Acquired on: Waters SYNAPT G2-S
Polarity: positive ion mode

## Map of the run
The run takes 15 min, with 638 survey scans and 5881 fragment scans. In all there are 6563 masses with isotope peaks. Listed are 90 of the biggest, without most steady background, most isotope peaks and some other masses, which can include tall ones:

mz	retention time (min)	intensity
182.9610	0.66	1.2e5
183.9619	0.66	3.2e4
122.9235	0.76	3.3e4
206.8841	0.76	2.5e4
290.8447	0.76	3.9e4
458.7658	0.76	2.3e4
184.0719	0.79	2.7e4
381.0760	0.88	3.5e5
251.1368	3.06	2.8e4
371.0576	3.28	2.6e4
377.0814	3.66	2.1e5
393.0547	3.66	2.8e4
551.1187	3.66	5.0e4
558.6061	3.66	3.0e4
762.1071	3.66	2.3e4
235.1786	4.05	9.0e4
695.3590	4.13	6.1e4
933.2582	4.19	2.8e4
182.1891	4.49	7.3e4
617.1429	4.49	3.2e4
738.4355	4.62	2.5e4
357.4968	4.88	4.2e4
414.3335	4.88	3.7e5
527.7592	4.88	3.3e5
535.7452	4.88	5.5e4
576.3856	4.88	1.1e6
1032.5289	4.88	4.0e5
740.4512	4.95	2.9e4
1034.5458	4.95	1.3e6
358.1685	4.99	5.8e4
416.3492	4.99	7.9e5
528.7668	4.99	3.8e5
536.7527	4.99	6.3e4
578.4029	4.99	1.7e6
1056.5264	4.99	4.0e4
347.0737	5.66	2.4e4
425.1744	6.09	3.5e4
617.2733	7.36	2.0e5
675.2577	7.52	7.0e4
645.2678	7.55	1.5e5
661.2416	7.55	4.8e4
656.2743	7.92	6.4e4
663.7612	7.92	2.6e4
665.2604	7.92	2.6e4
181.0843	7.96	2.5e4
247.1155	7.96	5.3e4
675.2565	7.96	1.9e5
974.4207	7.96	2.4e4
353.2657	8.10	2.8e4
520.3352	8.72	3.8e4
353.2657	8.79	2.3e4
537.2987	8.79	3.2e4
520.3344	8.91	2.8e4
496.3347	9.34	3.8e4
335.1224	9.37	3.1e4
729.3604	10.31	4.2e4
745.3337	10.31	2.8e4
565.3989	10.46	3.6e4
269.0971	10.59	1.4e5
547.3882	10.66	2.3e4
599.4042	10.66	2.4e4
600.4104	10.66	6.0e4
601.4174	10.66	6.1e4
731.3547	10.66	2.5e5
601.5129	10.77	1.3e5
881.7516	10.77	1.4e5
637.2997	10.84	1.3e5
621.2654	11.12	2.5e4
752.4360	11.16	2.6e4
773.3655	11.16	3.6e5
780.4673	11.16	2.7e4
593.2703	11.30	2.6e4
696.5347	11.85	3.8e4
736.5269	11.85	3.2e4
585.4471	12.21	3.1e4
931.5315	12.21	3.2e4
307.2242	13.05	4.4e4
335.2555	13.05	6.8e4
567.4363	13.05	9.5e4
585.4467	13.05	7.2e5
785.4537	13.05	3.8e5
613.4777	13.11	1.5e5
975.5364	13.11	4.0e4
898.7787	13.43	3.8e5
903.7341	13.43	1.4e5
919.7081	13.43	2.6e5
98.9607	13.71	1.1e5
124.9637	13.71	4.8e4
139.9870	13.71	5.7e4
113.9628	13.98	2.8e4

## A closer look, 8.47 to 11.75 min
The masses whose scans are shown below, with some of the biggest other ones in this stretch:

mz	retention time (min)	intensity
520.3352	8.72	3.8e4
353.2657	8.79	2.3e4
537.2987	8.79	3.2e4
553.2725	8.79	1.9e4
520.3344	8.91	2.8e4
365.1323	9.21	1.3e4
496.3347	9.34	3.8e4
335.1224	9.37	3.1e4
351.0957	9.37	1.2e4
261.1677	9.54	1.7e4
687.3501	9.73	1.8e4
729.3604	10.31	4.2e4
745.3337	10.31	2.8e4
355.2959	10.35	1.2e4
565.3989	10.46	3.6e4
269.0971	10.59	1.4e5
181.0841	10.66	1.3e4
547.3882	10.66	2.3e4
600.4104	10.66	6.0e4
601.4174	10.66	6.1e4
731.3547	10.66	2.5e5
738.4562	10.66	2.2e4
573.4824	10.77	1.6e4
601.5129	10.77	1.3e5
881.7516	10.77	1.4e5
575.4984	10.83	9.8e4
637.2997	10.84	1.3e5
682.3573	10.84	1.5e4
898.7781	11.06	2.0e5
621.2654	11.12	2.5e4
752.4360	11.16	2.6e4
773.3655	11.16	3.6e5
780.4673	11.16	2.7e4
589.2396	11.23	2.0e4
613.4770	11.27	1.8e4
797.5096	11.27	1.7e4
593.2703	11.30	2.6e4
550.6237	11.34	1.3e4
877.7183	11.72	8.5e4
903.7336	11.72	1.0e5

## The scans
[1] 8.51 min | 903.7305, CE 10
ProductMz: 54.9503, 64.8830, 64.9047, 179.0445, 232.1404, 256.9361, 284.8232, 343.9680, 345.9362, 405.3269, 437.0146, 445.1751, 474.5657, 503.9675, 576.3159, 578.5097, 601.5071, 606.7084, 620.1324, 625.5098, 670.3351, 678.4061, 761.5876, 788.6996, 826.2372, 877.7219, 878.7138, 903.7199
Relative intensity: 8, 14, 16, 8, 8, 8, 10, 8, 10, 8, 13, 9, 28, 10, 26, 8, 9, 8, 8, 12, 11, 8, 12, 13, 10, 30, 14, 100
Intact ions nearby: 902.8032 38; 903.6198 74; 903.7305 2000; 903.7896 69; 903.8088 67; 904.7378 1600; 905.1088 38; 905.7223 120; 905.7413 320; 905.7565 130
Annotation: Tentative composition C57H100NaO6+. Another ion of the same compound would help confirm this.

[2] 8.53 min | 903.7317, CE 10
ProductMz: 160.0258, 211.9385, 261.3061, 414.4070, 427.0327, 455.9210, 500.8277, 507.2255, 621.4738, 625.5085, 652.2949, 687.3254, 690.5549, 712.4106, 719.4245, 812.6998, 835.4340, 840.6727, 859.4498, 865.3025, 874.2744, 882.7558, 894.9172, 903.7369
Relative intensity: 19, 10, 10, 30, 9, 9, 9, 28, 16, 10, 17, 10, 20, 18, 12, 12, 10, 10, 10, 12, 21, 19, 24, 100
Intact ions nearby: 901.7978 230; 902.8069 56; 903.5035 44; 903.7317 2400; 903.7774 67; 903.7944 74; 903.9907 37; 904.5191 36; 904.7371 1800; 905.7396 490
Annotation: Ion formula C57H100NaO6+; adduct and structure open. Another ion of the same compound would help confirm this.

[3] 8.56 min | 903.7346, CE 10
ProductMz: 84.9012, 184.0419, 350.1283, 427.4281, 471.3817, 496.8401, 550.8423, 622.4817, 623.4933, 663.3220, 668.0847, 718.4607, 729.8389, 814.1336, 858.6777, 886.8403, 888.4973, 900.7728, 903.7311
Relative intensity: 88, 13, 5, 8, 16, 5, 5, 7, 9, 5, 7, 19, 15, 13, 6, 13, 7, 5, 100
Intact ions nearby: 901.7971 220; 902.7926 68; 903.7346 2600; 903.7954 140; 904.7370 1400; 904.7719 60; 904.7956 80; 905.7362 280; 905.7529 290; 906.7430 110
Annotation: Ion formula C57H100NaO6+; adduct and structure open. Another ion of the same compound would help confirm this. Much of the strong signal is not assigned to this ion.

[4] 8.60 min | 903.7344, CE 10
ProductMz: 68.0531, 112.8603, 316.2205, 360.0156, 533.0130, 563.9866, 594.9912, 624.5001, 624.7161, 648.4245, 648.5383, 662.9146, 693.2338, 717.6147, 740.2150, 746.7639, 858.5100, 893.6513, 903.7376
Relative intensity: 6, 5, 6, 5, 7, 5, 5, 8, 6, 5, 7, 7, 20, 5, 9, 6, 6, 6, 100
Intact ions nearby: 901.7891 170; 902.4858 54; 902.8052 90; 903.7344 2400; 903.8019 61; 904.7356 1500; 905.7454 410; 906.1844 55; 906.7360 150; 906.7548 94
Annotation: Ion formula C57H100NaO6+; adduct and structure open. Another ion of the same compound would help confirm this.

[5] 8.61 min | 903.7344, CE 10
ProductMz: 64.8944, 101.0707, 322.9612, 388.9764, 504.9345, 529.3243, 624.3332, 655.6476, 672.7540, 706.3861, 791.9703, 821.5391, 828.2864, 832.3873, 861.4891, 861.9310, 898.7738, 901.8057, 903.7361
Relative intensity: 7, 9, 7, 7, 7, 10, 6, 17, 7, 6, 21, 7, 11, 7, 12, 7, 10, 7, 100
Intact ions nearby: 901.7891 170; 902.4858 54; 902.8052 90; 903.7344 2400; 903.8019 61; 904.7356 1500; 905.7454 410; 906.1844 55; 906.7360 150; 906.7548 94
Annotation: Ion formula C57H100NaO6+; adduct and structure open. Another ion of the same compound would help confirm this.

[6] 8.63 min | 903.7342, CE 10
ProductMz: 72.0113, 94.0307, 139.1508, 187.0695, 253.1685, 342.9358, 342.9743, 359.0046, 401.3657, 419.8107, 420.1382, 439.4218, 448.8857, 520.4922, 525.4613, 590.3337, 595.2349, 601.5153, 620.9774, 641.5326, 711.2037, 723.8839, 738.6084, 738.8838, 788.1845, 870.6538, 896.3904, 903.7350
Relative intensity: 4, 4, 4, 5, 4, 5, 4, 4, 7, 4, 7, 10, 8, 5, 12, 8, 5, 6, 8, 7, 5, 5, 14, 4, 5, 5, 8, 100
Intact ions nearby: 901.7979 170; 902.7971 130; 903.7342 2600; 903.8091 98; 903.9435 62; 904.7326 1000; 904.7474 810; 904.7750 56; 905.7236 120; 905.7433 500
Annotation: Ion formula C57H100NaO6+; adduct and structure open. Another ion of the same compound would help confirm this.

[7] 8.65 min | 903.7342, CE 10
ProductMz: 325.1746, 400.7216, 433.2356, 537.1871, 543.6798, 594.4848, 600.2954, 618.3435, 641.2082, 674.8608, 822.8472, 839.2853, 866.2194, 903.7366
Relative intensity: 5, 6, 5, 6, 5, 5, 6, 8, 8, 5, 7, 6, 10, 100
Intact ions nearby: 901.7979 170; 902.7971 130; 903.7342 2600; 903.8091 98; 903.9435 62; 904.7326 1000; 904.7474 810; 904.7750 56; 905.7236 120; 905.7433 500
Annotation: Ion formula C57H100NaO6+; adduct and structure open. Another ion of the same compound would help confirm this.

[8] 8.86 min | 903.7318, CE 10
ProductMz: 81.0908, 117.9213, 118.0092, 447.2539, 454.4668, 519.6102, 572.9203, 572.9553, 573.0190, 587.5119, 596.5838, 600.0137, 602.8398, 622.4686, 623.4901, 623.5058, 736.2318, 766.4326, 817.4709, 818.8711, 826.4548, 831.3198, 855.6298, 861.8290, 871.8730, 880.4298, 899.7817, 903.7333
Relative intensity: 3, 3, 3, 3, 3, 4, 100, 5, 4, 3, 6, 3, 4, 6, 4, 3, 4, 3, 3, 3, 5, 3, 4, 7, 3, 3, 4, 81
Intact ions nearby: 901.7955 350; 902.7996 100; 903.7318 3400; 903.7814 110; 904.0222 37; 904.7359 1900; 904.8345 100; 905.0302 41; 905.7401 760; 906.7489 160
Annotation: Tentative composition C57H100NaO6+. Another ion of the same compound would help confirm this. Much of the strong signal is not assigned to this ion.

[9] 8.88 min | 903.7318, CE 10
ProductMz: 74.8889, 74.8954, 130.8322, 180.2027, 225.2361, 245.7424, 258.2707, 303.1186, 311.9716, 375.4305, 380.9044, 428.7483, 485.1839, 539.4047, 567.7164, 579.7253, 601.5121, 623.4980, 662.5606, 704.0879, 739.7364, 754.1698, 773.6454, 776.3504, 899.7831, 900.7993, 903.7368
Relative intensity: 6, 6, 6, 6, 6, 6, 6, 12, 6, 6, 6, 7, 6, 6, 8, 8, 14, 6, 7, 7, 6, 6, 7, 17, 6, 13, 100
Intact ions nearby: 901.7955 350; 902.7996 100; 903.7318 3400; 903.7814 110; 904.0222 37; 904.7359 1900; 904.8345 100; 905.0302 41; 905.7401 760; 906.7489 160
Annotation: Ion formula C57H100NaO6+; adduct and structure open. Another ion of the same compound would help confirm this.

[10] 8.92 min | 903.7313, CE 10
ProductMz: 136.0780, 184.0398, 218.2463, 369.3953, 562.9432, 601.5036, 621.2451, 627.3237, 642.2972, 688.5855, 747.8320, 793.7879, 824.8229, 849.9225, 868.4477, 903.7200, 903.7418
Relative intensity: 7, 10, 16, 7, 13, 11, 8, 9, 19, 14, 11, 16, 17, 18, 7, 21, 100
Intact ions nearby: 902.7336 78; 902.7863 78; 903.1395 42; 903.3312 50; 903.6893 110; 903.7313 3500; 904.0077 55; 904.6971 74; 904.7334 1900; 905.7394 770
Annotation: Tentative composition C57H100NaO6+. Another ion of the same compound would help confirm this. Much of the strong signal is not assigned to this ion.

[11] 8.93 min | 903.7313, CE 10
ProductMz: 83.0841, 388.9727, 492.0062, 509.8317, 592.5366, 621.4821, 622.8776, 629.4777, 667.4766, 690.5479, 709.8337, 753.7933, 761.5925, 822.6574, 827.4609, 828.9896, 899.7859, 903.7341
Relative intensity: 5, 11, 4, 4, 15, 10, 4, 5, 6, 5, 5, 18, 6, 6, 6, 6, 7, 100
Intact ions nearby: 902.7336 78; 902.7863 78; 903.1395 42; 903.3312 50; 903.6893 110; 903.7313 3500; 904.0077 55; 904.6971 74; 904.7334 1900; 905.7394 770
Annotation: Tentative composition C57H100NaO6+. Another ion of the same compound would help confirm this.

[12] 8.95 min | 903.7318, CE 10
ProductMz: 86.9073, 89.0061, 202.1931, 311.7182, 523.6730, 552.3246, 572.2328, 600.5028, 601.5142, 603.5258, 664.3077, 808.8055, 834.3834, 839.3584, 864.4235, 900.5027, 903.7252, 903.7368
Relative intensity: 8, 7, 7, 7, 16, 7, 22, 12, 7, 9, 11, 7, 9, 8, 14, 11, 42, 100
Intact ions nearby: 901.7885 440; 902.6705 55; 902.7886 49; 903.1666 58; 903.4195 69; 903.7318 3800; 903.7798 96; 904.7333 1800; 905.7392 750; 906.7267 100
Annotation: Tentative composition C57H100NaO6+. Another ion of the same compound would help confirm this.

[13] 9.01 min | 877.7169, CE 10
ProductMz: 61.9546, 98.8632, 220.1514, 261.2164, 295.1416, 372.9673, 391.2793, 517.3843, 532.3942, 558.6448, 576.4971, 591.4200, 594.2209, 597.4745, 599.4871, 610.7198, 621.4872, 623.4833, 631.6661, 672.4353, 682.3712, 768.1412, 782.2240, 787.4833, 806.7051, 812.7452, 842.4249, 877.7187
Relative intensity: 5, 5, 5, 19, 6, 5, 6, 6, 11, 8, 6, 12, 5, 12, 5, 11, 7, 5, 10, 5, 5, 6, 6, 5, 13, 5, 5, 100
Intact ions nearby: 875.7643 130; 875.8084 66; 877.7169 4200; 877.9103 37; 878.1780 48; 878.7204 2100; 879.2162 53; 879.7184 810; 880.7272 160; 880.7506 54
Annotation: This mass peaks at the same time as that of scan 1, whose fragments include this mass, so it may be a piece formed before the scan. Going by this scan only: Tentative composition C55H98NaO6+. Another ion of the same compound would help confirm this.

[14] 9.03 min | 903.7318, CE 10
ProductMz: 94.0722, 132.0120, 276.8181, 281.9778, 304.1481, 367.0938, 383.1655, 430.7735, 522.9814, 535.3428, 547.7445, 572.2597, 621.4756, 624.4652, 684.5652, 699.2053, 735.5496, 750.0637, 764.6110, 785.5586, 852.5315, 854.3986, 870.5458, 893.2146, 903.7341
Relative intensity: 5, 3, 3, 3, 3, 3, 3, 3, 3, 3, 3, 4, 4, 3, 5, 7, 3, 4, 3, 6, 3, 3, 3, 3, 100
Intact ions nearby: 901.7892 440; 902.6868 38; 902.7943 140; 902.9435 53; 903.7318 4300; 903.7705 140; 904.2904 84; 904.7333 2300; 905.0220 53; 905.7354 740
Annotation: Tentative composition C59H99O6+. This scan alone may not settle the call.

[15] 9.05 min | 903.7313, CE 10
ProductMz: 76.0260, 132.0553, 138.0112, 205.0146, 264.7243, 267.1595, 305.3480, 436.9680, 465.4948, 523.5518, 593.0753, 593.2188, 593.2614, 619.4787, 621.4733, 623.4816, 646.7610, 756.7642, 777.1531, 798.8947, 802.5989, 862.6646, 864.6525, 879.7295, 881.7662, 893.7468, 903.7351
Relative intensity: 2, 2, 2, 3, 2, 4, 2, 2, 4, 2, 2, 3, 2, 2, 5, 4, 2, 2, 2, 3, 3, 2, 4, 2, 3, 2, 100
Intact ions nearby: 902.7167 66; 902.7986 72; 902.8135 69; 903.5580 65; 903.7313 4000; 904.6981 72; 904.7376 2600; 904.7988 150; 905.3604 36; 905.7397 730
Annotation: Tentative composition C59H99O6+. This scan alone may not settle the call.

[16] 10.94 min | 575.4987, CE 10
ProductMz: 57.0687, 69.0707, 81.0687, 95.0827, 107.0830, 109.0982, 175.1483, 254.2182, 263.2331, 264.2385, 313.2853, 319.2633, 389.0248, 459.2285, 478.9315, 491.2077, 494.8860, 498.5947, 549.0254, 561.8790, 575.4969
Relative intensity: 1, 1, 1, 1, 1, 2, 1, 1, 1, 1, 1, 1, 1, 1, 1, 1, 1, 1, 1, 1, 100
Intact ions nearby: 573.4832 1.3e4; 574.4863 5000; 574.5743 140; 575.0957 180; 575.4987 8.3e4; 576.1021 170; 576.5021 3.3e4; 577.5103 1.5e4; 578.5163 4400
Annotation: Tentative composition C37H67O4+. This spectrum alone may not be enough to confirm it.

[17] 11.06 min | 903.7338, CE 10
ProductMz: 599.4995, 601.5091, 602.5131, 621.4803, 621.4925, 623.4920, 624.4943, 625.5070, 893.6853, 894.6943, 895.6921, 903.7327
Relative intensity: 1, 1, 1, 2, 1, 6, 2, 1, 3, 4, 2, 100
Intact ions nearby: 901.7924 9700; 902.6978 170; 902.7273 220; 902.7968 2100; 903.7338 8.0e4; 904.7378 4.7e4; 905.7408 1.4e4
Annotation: Tentative composition C57H100NaO6+. This scan alone may not settle the call.

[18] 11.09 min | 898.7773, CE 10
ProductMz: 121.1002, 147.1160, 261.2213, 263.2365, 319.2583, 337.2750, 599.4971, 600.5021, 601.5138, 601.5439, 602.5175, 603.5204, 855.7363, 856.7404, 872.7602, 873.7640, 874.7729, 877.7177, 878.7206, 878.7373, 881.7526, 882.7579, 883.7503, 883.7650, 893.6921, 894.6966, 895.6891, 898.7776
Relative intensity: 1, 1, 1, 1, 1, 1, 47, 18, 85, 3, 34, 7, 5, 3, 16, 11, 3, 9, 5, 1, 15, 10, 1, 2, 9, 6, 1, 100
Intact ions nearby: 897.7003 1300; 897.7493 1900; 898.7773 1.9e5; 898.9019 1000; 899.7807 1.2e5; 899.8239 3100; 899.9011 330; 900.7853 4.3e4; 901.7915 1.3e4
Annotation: triacylglycerol; TG 54:5; C57H100O6; [M+NH4]+.
Peak assignments: 898.7776 = precursor; 882.7579 = C57H102O6+•; 881.7526 = C57H101O6+ (NH3 lost); 856.7404 = C54H98NO6+ (C3H6 lost); 855.7363 = C55H99O6+ (C2H5N lost); 601.5138 = C39H69O4+

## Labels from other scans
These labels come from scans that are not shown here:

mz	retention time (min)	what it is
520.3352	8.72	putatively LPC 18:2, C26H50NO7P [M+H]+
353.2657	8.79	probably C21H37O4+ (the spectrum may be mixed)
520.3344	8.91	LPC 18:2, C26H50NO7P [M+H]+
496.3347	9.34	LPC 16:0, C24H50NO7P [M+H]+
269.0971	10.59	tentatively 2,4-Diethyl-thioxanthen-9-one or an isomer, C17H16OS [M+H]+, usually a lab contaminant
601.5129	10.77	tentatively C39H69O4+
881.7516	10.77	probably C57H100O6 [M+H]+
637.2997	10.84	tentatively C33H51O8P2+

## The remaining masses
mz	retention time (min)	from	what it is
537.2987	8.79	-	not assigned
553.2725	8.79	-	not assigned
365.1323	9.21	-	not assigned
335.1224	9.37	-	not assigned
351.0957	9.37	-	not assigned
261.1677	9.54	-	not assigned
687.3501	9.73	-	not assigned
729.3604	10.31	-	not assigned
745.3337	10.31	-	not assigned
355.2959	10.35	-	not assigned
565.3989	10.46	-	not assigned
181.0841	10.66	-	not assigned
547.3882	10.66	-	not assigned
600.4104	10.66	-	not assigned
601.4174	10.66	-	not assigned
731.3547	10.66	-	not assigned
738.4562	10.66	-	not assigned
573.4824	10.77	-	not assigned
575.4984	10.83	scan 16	tentatively C37H67O4+
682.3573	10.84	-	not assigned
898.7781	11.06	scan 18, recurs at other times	TG 54:5, C57H100O6 [M+NH4]+ (perhaps background, or a peak's tail)
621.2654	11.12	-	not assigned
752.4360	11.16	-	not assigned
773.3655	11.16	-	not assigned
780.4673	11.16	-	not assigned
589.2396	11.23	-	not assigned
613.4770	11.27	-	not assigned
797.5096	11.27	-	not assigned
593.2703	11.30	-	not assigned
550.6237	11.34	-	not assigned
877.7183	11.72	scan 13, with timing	C55H98NaO6+, probably an in-source fragment of the molecule that gives 903.7336 (tentatively C57H100NaO6+)
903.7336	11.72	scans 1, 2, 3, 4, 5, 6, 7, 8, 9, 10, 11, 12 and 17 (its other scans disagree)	tentatively C57H100NaO6+